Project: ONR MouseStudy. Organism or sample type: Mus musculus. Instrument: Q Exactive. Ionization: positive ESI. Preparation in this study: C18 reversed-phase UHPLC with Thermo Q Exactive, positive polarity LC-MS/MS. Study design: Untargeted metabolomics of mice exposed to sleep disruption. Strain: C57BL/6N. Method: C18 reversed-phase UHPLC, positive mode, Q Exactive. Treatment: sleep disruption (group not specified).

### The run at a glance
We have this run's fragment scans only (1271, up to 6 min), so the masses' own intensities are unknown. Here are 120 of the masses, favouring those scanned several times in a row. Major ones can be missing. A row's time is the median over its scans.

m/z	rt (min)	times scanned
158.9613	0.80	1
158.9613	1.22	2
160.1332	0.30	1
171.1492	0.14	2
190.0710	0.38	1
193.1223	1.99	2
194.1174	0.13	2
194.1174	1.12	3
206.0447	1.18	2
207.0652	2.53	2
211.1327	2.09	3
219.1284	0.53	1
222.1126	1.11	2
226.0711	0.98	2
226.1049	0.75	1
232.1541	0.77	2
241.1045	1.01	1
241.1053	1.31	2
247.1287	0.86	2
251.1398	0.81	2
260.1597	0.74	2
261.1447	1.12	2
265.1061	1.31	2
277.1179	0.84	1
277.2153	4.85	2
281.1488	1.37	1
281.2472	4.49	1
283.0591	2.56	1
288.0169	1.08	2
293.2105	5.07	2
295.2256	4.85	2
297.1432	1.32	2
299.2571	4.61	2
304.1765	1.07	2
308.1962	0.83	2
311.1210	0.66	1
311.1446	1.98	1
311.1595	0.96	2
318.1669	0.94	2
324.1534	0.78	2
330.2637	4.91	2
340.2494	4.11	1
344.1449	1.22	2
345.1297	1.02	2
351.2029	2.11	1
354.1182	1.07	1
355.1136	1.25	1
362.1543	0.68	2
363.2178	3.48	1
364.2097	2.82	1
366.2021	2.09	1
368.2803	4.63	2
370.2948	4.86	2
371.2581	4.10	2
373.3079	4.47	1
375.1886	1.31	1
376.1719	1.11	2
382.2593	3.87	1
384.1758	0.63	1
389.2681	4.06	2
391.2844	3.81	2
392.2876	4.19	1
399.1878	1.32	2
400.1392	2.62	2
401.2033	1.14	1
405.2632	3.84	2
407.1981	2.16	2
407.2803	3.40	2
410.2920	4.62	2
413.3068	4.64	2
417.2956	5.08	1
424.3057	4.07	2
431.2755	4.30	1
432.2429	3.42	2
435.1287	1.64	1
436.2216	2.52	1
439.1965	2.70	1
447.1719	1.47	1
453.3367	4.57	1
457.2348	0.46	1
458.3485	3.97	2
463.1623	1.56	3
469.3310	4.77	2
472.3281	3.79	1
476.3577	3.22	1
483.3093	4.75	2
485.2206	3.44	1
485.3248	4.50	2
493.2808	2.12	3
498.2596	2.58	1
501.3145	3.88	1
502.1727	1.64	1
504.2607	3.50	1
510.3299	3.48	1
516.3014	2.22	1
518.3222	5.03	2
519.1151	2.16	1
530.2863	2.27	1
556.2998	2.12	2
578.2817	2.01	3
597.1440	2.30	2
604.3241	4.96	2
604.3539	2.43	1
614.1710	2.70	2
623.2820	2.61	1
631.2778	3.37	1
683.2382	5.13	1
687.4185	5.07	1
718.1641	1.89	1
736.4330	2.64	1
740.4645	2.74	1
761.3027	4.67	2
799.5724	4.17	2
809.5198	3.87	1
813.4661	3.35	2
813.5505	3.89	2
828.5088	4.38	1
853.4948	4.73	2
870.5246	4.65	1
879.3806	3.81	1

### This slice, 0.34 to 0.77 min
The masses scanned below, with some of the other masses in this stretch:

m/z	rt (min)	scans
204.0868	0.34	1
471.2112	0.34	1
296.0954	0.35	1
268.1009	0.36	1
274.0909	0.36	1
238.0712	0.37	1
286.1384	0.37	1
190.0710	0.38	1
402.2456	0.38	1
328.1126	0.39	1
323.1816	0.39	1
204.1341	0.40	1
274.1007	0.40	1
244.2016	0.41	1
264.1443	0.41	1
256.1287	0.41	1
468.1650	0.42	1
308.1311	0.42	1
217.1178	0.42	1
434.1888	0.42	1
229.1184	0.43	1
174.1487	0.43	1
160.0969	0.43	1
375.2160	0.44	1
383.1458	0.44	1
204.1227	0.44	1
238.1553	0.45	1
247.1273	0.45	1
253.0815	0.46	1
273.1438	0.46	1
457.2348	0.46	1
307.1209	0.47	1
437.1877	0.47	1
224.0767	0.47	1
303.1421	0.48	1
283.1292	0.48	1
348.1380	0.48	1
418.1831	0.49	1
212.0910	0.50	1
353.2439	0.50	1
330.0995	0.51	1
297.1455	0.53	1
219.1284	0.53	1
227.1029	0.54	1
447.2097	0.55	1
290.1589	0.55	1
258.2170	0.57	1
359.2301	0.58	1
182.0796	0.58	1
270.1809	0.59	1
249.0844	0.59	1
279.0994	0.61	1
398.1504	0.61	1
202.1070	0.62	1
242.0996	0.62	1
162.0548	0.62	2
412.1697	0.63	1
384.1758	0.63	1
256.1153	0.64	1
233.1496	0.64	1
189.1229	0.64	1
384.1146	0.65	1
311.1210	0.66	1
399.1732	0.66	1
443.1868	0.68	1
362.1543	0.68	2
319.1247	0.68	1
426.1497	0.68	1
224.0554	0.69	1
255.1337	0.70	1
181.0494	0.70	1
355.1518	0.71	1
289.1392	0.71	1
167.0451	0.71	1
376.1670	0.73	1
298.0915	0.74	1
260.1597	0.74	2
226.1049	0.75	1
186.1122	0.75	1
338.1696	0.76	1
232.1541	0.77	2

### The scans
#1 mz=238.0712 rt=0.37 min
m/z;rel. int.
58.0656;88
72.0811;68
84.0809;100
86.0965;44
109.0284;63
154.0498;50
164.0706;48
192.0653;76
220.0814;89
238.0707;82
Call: Ion formula probably C11H12NO5+. Estimated probability 0.55.
Annotated peaks: m/z 58.0656 C3H8N+; m/z 109.0284 C6H5O2+; m/z 154.0498 C7H8NO3+; m/z 164.0706 C9H10NO2+; m/z 192.0653 C10H10NO3+; m/z 238.0707 precursor
Candidates for C11H11NO5 [M+H]+, with the chance of each: O=C(CN1C(=O)CCC1C(=O)O)c1ccco1 (0.14); something else (0.86)

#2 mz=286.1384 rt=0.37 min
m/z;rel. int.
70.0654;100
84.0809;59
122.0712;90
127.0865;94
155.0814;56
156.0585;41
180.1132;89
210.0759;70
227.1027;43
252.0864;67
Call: [M+H]+ of C12H19N3O5; a weak lead is Glycyl-prolyl-hydroxyproline, NCC(=O)N1CCCC1C(=O)N1CC(O)CC1C(=O)O or something close to it. Estimated probability 0.67. Likely class: Carboxylic acids and derivatives. A better scan would help confirm this.
Annotated peaks: m/z 70.0654 C4H8N+; m/z 84.0809 C5H10N+; m/z 122.0712 C6H8N3+; m/z 127.0865 C6H11N2O+; m/z 155.0814 C7H11N2O2+; m/z 180.1132 C9H14N3O+; m/z 210.0759 C10H12NO4+; m/z 227.1027 C10H15N2O4+

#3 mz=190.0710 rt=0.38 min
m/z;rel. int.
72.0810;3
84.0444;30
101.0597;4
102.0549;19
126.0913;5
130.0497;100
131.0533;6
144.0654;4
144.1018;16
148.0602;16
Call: Neutral formula C7H11NO5 ([M+H]+); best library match N-acetyl-dl-glutamic acid, SMILES CC(=O)NC(CCC(=O)O)C(=O)O. (Carboxylic acids and derivatives).
Annotated peaks: m/z 72.0810 C4H10N+; m/z 84.0444 C4H6NO+; m/z 101.0597 C5H9O2+; m/z 102.0549 C4H8NO2+; m/z 130.0497 C5H8NO3+ from *CC(NC(C)=O)C(=O)O; m/z 144.0654 C6H10NO3+; m/z 148.0602 C5H10NO4+

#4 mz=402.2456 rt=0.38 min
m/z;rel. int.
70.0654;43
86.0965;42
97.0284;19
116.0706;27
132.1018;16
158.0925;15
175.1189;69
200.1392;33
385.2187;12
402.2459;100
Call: Likely formula C16H31N7O5 ([M+H]+, ion C16H32N7O5+). Estimated probability 0.96. Likely class: Polypeptides.
Annotated peaks: m/z 70.0654 C4H8N+; m/z 86.0965 C5H12N+; m/z 97.0284 C5H5O2+; m/z 116.0706 C5H10NO2+; m/z 132.1018 C6H14NO2+; m/z 158.0925 C6H12N3O2+; m/z 175.1189 C6H15N4O2+; m/z 200.1392 C9H18N3O2+; m/z 385.2187 C16H29N6O5+; m/z 402.2459 precursor
Candidates for C16H31N7O5 [M+H]+, with the chance of each: Asn-Leu-Arg, CC(C)CC(NC(=O)C(N)CC(N)=O)C(=O)NC(CCCN=C(N)N)C(=O)O (0.10); asparagylisoleucylarginine, CCC(C)C(NC(=O)C(N)CC(N)=O)C(=O)NC(CCCN=C(N)N)C(=O)O (0.07); something else (0.83)

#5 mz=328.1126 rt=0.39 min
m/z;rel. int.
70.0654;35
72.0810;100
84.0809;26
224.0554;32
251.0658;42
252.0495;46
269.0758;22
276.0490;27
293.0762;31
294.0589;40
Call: Likely metal adduct ion. Estimated probability 0.56.

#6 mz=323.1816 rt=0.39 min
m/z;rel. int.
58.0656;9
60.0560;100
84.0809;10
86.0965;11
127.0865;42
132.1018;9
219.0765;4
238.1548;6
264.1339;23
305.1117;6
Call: Ion formula probably C14H23N6O3+. Estimated probability 0.58.
Annotated peaks: m/z 58.0656 C3H8N+; m/z 84.0809 C5H10N+; m/z 86.0965 C5H12N+; m/z 127.0865 C6H11N2O+; m/z 132.1018 C6H14NO2+; m/z 238.1548 C12H20N3O2+; m/z 264.1339 C13H18N3O3+

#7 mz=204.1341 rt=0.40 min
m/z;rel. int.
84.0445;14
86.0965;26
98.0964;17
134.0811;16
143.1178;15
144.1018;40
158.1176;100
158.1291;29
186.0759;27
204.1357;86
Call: Likely formula C8H17N3O3 ([M+H]+, ion C8H18N3O3+). A better scan would help confirm this. Estimated probability 0.82.
Annotated peaks: m/z 84.0445 C4H6NO+; m/z 86.0965 C5H12N+; m/z 98.0964 C6H12N+; m/z 134.0811 C5H12NO3+; m/z 143.1178 C7H15N2O+; m/z 144.1018 C7H14NO2+; m/z 158.1291 C7H16N3O+; m/z 204.1357 precursor
Candidates for C8H17N3O3 [M+H]+, with the chance of each: CN=C(NC)NCCCC(O)C(=O)O (in silico) (0.12); something else (0.88)

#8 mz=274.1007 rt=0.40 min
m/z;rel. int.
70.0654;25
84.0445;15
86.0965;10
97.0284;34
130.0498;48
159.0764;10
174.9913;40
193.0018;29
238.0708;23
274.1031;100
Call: Ion formula probably C10H16N3O6+. Estimated probability 0.72.
Annotated peaks: m/z 70.0654 C4H8N+; m/z 84.0445 C4H6NO+; m/z 86.0965 C5H12N+; m/z 97.0284 C5H5O2+; m/z 130.0498 C5H8NO3+; m/z 159.0764 C6H11N2O3+; m/z 274.1031 precursor

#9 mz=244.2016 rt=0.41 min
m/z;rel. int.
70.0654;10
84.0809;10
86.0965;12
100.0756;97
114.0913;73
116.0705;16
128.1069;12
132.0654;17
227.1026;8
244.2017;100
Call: The ion is C12H26N3O2+. Estimated probability 1.00. Likely class: Carboxylic acids and derivatives.
Annotated peaks: m/z 70.0654 C4H8N+; m/z 84.0809 C5H10N+; m/z 86.0965 C5H12N+; m/z 100.0756 C5H10NO+; m/z 114.0913 C6H12NO+; m/z 116.0705 C5H10NO2+; m/z 128.1069 C7H14NO+; m/z 244.2017 precursor

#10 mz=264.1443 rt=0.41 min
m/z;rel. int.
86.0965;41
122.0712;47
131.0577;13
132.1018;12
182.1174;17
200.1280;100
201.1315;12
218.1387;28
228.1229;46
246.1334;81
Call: Likely formula C11H21NO6 ([M+H]+, ion C11H22NO6+). Estimated probability 0.98.
Annotated peaks: m/z 86.0965 C5H12N+; m/z 132.1018 C6H14NO2+; m/z 182.1174 C10H16NO2+; m/z 200.1280 C10H18NO3+; m/z 218.1387 C10H20NO4+; m/z 228.1229 C11H18NO4+; m/z 246.1334 C11H20NO5+
Candidates for C11H21NO6 [M+H]+, with the chance of each: CC(C)CC(NCC(=O)C(O)C(O)CO)C(=O)O (0.19); CC(C)CC(NCC1(O)OCC(O)C1O)C(=O)O (in silico) (0.06); something else (0.75)

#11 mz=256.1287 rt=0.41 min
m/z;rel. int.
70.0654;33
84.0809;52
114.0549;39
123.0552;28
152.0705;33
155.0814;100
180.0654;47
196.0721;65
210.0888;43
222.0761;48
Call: By mass alone: 114.0549 C5H8NO2+, 84.0809 C5H10N+, 70.0654 C4H8N+. Commonly read as 84.0809 (lysine or pipecolate immonium), 70.0654 (proline immonium), though other structures fit. Tentative formulas, best first: C11H18N3O4+, score 0.33. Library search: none.

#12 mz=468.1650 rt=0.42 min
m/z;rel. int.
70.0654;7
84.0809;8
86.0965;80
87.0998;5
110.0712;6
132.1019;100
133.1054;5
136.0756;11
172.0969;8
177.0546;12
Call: By mass alone: 110.0712 C5H8N3+, 86.0965 C5H12N+, 84.0809 C5H10N+, 70.0654 C4H8N+. Commonly read as 86.0965 (leucine or isoleucine immonium), though other structures fit. Tentative formulas, best first: C17H30N3O10S+, score 0.13. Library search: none.

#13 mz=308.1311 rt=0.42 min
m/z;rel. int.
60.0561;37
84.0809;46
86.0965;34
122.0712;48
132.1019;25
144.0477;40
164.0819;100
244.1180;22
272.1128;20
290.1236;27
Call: By mass alone: 86.0965 C5H12N+, 84.0809 C5H10N+. Commonly read as 86.0965 (leucine or isoleucine immonium), 84.0809 (lysine or pipecolate immonium), though other structures fit. No formula scored well. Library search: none.

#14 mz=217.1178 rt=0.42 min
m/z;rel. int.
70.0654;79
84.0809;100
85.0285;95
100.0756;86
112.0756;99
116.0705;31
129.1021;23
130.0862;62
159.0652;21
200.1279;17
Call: Likely formula C9H16N2O4 ([M+H]+, ion C9H17N2O4+). A better scan would help confirm this. Estimated probability 0.91.
Annotated peaks: m/z 70.0654 C4H8N+; m/z 84.0809 C5H10N+; m/z 85.0285 C4H5O2+; m/z 100.0756 C5H10NO+; m/z 112.0756 C6H10NO+; m/z 116.0705 C5H10NO2+; m/z 129.1021 C6H13N2O+; m/z 130.0862 C6H12NO2+; m/z 159.0652 C7H11O4+
Candidates for C9H16N2O4 [M+H]+, with the chance of each: 2,5-Bis(acetylamino)pentanoic acid, CC(=O)NCCCC(NC(C)=O)C(=O)O (0.19); something else (0.81)

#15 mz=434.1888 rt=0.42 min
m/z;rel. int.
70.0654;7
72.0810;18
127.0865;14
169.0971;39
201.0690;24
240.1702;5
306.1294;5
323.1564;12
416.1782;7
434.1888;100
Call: Likely formula C17H31N5O4S2 ([M+H]+, ion C17H32N5O4S2+). Estimated probability 0.87. Likely class: Carboxylic acids and derivatives.
Annotated peaks: m/z 70.0654 C4H8N+; m/z 72.0810 C4H10N+; m/z 127.0865 C6H11N2O+; m/z 169.0971 C8H13N2O2+; m/z 240.1702 C12H22N3O2+; m/z 306.1294 C12H24N3O2S2+; m/z 323.1564 C12H27N4O2S2+; m/z 416.1782 C17H30N5O3S2+; m/z 434.1888 precursor

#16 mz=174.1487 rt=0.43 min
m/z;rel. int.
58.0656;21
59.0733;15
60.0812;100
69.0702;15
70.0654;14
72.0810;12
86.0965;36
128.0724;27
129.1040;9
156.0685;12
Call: By mass alone: 86.0965 C5H12N+, 72.0810 C4H10N+, 70.0654 C4H8N+, 69.0702 C5H9+, 60.0812 C3H10N+, 58.0656 C3H8N+. Commonly read as 86.0965 (leucine or isoleucine immonium), though other structures fit. Tentative formulas, best first: C9H20NO2+, score 0.41. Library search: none. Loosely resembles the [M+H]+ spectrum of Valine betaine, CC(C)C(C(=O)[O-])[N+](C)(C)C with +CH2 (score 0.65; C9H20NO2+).

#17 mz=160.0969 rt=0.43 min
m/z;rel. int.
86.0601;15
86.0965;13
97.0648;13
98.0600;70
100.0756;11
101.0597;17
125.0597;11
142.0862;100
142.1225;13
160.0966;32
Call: Likely formula C7H13NO3 ([M+H]+, ion C7H14NO3+). Estimated probability 0.97. Likely class: Pyrrolidines.
Annotated peaks: m/z 86.0601 C4H8NO+; m/z 86.0965 C5H12N+; m/z 97.0648 C6H9O+; m/z 98.0600 C5H8NO+; m/z 100.0756 C5H10NO+; m/z 101.0597 C5H9O2+; m/z 125.0597 C7H9O2+; m/z 142.0862 C7H12NO2+; m/z 160.0966 precursor
Candidates for C7H13NO3 [M+H]+, with the chance of each: 1-(2,3-dihydroxypropyl)pyrrolidin-2-one, O=C1CCCN1CC(O)CO (in silico) (0.19); something else (0.81)

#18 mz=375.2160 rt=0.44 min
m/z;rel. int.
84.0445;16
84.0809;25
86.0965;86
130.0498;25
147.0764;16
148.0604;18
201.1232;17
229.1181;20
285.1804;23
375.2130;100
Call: By mass alone: 147.0764 C5H11N2O3+, 130.0498 C5H8NO3+, 86.0965 C5H12N+, 84.0809 C5H10N+, 84.0445 C4H6NO+. Commonly read as 86.0965 (leucine or isoleucine immonium), 84.0809 (lysine or pipecolate immonium), 84.0445 (glutamate or glutamine fragment), though other structures fit. No formula scored well. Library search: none.

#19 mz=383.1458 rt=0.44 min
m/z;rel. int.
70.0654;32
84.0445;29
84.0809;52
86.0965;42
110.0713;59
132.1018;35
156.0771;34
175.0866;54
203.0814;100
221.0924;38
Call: Ion formula probably C17H23N2O8+. Estimated probability 0.50.
Annotated peaks: m/z 70.0654 C4H8N+; m/z 84.0445 C4H6NO+; m/z 84.0809 C5H10N+; m/z 86.0965 C5H12N+; m/z 132.1018 C6H14NO2+; m/z 175.0866 C10H11N2O+; m/z 203.0814 C11H11N2O2+; m/z 221.0924 C11H13N2O3+

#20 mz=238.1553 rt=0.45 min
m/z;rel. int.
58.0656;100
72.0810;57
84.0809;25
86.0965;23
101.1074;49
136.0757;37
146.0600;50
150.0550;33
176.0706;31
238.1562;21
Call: Likely formula C12H19N3O2 ([M+H]+, ion C12H20N3O2+). Estimated probability 0.89.
Annotated peaks: m/z 58.0656 C3H8N+; m/z 72.0810 C4H10N+; m/z 84.0809 C5H10N+; m/z 86.0965 C5H12N+; m/z 101.1074 C5H13N2+; m/z 136.0757 C8H10NO+; m/z 146.0600 C9H8NO+; m/z 150.0550 C8H8NO2+; m/z 238.1562 precursor

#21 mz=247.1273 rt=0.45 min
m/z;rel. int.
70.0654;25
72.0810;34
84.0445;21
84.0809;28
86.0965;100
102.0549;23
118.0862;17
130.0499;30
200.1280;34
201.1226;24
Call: Ion formula probably C10H19N2O5+. Estimated probability 0.55. Likely class: Carboxylic acids and derivatives.
Annotated peaks: m/z 70.0654 C4H8N+; m/z 72.0810 C4H10N+; m/z 84.0445 C4H6NO+; m/z 84.0809 C5H10N+; m/z 86.0965 C5H12N+; m/z 102.0549 C4H8NO2+; m/z 118.0862 C5H12NO2+; m/z 130.0499 C5H8NO3+; m/z 201.1226 C9H17N2O3+

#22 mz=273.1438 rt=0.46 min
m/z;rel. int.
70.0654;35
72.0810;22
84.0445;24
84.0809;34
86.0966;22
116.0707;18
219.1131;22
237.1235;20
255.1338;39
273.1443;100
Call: Likely formula C12H20N2O5 ([M+H]+, ion C12H21N2O5+). Estimated probability 0.76. Likely class: Carboxylic acids and derivatives.
Annotated peaks: m/z 70.0654 C4H8N+; m/z 72.0810 C4H10N+; m/z 84.0445 C4H6NO+; m/z 84.0809 C5H10N+; m/z 86.0966 C5H12N+; m/z 116.0707 C5H10NO2+; m/z 219.1131 C12H15N2O2+; m/z 237.1235 C12H17N2O3+; m/z 255.1338 C12H19N2O4+; m/z 273.1443 precursor
Candidates for C12H20N2O5 [M+H]+, with the chance of each: NC(CCCCC(=O)O)C(=O)N1CCCC1C(=O)O (0.11); something else (0.89)

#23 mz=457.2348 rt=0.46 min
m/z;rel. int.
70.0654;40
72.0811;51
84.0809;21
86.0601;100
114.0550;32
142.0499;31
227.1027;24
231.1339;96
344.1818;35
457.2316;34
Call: By mass alone: 142.0499 C6H8NO3+, 114.0550 C5H8NO2+, 86.0601 C4H8NO+, 84.0809 C5H10N+, 72.0811 C4H10N+, 70.0654 C4H8N+. Commonly read as 84.0809 (lysine or pipecolate immonium), 70.0654 (proline immonium), though other structures fit. No formula scored well. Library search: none.

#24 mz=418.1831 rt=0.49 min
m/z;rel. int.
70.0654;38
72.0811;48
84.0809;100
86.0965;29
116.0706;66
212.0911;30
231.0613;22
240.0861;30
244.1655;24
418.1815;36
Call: Likely formula C17H27N3O9 ([M+H]+, ion C17H28N3O9+). Estimated probability 0.94. Likely class: Carboxylic acids and derivatives.
Annotated peaks: m/z 70.0654 C4H8N+; m/z 72.0811 C4H10N+; m/z 84.0809 C5H10N+; m/z 86.0965 C5H12N+; m/z 116.0706 C5H10NO2+; m/z 212.0911 C10H14NO4+; m/z 231.0613 C8H11N2O6+; m/z 240.0861 C11H14NO5+; m/z 244.1655 C11H22N3O3+; m/z 418.1815 precursor

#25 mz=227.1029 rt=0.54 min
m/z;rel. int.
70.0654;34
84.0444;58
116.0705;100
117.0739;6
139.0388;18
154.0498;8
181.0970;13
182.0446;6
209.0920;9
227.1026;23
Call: Neutral formula C10H14N2O4 ([M+H]+); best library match PyroGlu-Pro, SMILES O=C1CCC(C(=O)N2CCCC2C(=O)O)N1. Class: Organic acids and derivatives > Carboxylic acids and derivatives.
Annotated peaks: m/z 70.0654 C4H8N+ pyrrolinium (proline/pyrrolidine immonium); m/z 84.0444 C4H6NO+ from *C1CCC(=O)N1; m/z 116.0705 C5H10NO2+; m/z 139.0388 C7H7O3+; m/z 154.0498 C7H8NO3+; m/z 181.0970 C9H13N2O2+; m/z 182.0446 C8H8NO4+; m/z 209.0920 C10H13N2O3+; m/z 227.1026 precursor

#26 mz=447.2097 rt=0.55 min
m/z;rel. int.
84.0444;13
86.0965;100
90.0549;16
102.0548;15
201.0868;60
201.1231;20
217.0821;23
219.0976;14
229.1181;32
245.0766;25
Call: Likely formula C18H30N4O9 ([M+H]+, ion C18H31N4O9+). Estimated probability 0.99.
Annotated peaks: m/z 84.0444 C4H6NO+; m/z 86.0965 C5H12N+; m/z 90.0549 C3H8NO2+; m/z 102.0548 C4H8NO2+; m/z 201.0868 C8H13N2O4+; m/z 201.1231 C9H17N2O3+; m/z 217.0821 C8H13N2O5+; m/z 219.0976 C8H15N2O5+; m/z 229.1181 C10H17N2O4+; m/z 245.0766 C9H13N2O6+
Candidates for C18H30N4O9 [M+H]+, with the chance of each: CCC(C)C(N)C(=O)NC(CC(=O)O)C(=O)NC(CCC(=O)O)C(=O)NC(C)C(=O)O (in silico) (0.15); something else (0.85)

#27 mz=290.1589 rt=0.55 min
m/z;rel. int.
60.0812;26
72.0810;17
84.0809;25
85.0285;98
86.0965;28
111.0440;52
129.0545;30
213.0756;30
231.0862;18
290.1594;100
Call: Fragments are those of a acylcarnitine. Mass fits CAR 6:1;O2, C13H23NO6, as [M+H]+. The places of the oxygens and of any double bond are not determined.
Annotated peaks: m/z 60.0812 C3H10N+; m/z 72.0810 C4H10N+; m/z 84.0809 C5H10N+; m/z 85.0285 C4H5O2+; m/z 86.0965 C5H12N+; m/z 111.0440 C6H7O2+; m/z 129.0545 C6H9O3+; m/z 213.0756 C10H13O5+; m/z 231.0862 C10H15O6+; m/z 290.1594 precursor

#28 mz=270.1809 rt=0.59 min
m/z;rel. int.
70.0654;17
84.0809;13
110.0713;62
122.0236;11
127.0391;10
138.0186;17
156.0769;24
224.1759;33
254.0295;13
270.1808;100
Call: Ion formula probably C13H24N3O3+. Estimated probability 0.62.
Annotated peaks: m/z 70.0654 C4H8N+; m/z 84.0809 C5H10N+; m/z 110.0713 C5H8N3+; m/z 122.0236 C6H4NO2+; m/z 127.0391 C6H7O3+; m/z 138.0186 C6H4NO3+; m/z 156.0769 C6H10N3O2+; m/z 224.1759 C12H22N3O+; m/z 270.1808 precursor

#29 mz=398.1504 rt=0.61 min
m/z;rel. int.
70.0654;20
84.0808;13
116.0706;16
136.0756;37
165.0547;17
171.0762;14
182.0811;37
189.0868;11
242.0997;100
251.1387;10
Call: By mass alone: 171.0762 C7H11N2O3+, 116.0706 C5H10NO2+, 84.0808 C5H10N+, 70.0654 C4H8N+. Commonly read as 70.0654 (proline immonium), though other structures fit. No formula scored well. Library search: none.

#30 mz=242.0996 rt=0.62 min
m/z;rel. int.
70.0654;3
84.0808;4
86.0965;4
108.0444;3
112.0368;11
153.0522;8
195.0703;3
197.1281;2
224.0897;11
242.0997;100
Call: [M+Na]+ of C9H17NO5; best candidate, uncertain: pantothenic acid, CC(C)(CO)C(O)C(=O)NCCC(=O)O. Estimated probability 0.56.
Annotated peaks: m/z 70.0654 C4H8N+; m/z 84.0808 C5H10N+; m/z 86.0965 C5H12N+; m/z 108.0444 C6H6NO+; m/z 112.0368 C3H7NNaO2+; m/z 153.0522 C6H10NaO3+; m/z 224.0897 C9H15NNaO4+; m/z 242.0997 precursor
Candidates for C9H17NO5 [M+Na]+, with the chance of each: pantothenic acid, CC(C)(CO)C(O)C(=O)NCCC(=O)O (0.56); 2-[(2,4-dihydroxy-3,3-dimethylbutanoyl)amino]propanoic acid, CC(NC(=O)C(O)C(C)(C)CO)C(=O)O (0.05); something else (0.39)

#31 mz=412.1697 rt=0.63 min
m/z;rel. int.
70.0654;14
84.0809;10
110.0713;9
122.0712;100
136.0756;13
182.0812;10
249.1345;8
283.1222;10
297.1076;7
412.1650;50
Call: By mass alone: 122.0712 C6H8N3+, 84.0809 C5H10N+, 70.0654 C4H8N+. No formula scored well. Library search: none.

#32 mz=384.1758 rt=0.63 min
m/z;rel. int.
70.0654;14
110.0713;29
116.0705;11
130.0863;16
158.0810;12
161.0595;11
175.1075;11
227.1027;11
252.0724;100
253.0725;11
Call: The ion is C17H26N3O7+. Estimated probability 0.92.
Annotated peaks: m/z 70.0654 C4H8N+; m/z 110.0713 C5H8N3+; m/z 116.0705 C5H10NO2+; m/z 130.0863 C6H12NO2+; m/z 158.0810 C7H12NO3+; m/z 161.0595 C10H9O2+; m/z 175.1075 C7H15N2O3+; m/z 227.1027 C10H15N2O4+; m/z 253.0725 C15H11NO3+•

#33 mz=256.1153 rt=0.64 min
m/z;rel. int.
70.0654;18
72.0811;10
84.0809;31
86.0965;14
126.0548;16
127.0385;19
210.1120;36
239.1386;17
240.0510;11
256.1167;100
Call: The ion is C10H19NNaO5+. Another ion of the same compound would help confirm this. Estimated probability 0.95.
Annotated peaks: m/z 70.0654 C4H8N+; m/z 72.0811 C4H10N+; m/z 84.0809 C5H10N+; m/z 86.0965 C5H12N+; m/z 126.0548 C6H8NO2+; m/z 127.0385 C6H7O3+; m/z 256.1167 precursor

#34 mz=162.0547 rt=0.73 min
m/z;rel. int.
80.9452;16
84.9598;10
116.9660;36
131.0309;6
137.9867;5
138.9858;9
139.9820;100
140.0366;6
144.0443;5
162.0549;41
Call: The ion is C9H8NO2+. A better scan would help confirm this. Much of the strong signal is not assigned to this ion.

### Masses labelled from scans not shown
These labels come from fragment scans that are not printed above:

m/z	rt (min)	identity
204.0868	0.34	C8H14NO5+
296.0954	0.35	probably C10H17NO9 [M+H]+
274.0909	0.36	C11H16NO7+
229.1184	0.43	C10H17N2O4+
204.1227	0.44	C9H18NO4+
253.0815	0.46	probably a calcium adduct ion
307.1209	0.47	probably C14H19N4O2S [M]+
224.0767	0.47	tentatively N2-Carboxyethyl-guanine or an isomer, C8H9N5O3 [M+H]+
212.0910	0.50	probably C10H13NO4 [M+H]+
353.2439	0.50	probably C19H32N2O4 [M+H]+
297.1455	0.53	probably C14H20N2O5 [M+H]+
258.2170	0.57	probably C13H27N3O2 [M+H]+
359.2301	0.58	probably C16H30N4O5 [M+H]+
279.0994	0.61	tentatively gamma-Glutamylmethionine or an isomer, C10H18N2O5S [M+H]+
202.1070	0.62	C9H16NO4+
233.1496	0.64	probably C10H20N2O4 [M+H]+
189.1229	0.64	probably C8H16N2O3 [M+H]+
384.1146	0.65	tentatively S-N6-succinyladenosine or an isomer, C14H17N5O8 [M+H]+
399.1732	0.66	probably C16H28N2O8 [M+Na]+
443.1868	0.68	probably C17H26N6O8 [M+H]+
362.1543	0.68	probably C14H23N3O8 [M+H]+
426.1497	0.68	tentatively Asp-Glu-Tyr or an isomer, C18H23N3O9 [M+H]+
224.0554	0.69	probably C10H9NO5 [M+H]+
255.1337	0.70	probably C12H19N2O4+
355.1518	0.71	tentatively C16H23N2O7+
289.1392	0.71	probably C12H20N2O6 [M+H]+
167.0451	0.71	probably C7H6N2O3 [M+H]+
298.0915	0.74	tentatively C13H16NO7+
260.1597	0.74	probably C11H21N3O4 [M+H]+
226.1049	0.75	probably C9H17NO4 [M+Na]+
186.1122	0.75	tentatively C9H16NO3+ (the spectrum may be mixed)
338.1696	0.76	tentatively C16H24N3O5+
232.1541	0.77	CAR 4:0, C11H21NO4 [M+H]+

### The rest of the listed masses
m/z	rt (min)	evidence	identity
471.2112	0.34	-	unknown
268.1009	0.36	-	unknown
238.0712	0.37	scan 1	tentatively C11H12NO5+
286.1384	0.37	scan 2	tentatively Glycyl-prolyl-hydroxyproline or an isomer, C12H19N3O5 [M+H]+
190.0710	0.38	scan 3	putatively N-acetyl-dl-glutamic acid, C7H11NO5 [M+H]+
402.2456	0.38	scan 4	probably C16H31N7O5 [M+H]+
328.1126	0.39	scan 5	probably a metal adduct ion
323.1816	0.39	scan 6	tentatively C14H23N6O3+
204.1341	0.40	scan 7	probably C8H17N3O3 [M+H]+
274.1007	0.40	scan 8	tentatively C10H16N3O6+
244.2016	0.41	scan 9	C12H26N3O2+
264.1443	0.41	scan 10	probably C11H21NO6 [M+H]+
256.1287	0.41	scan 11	unknown
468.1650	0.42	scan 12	unknown
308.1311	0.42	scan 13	unknown
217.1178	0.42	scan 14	probably C9H16N2O4 [M+H]+
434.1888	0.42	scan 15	probably C17H31N5O4S2 [M+H]+
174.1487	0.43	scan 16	unknown
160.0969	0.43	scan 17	probably C7H13NO3 [M+H]+
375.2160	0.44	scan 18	unknown
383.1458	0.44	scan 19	tentatively C17H23N2O8+
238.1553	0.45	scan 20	probably C12H19N3O2 [M+H]+
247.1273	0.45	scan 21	tentatively C10H19N2O5+
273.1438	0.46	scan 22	probably C12H20N2O5 [M+H]+
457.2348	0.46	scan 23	unknown
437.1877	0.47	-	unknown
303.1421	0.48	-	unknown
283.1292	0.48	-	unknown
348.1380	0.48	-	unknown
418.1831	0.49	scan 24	probably C17H27N3O9 [M+H]+
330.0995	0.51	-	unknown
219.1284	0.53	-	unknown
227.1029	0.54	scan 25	putatively PyroGlu-Pro, C10H14N2O4 [M+H]+
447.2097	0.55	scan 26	probably C18H30N4O9 [M+H]+
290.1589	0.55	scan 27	CAR 6:1;O2, C13H23NO6 [M+H]+
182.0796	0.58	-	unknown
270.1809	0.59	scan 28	tentatively C13H24N3O3+
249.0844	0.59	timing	probably [M+Na]+ of the molecule that gives 227.1029 (putatively PyroGlu-Pro)
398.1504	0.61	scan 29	unknown
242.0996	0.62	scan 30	tentatively pantothenic acid, C9H17NO5 [M+Na]+
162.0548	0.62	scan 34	probably C9H8NO2+ (the spectrum may be mixed)
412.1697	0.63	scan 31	unknown
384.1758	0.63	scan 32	C17H26N3O7+
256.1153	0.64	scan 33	probably C10H19NNaO5+
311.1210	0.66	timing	probably [M+Na]+ of the molecule that gives 289.1392 (C12H20N2O6)
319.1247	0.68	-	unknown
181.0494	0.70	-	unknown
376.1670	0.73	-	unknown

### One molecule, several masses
- At 0.54 min, 2 masses probably come from one molecule, putatively PyroGlu-Pro (C10H14N2O4): 227.1029 [M+H]+ and 249.0844 [M+Na]+.
- At 0.71 min, 2 masses probably come from one molecule, C12H20N2O6: 289.1392 [M+H]+ and 311.1210 [M+Na]+.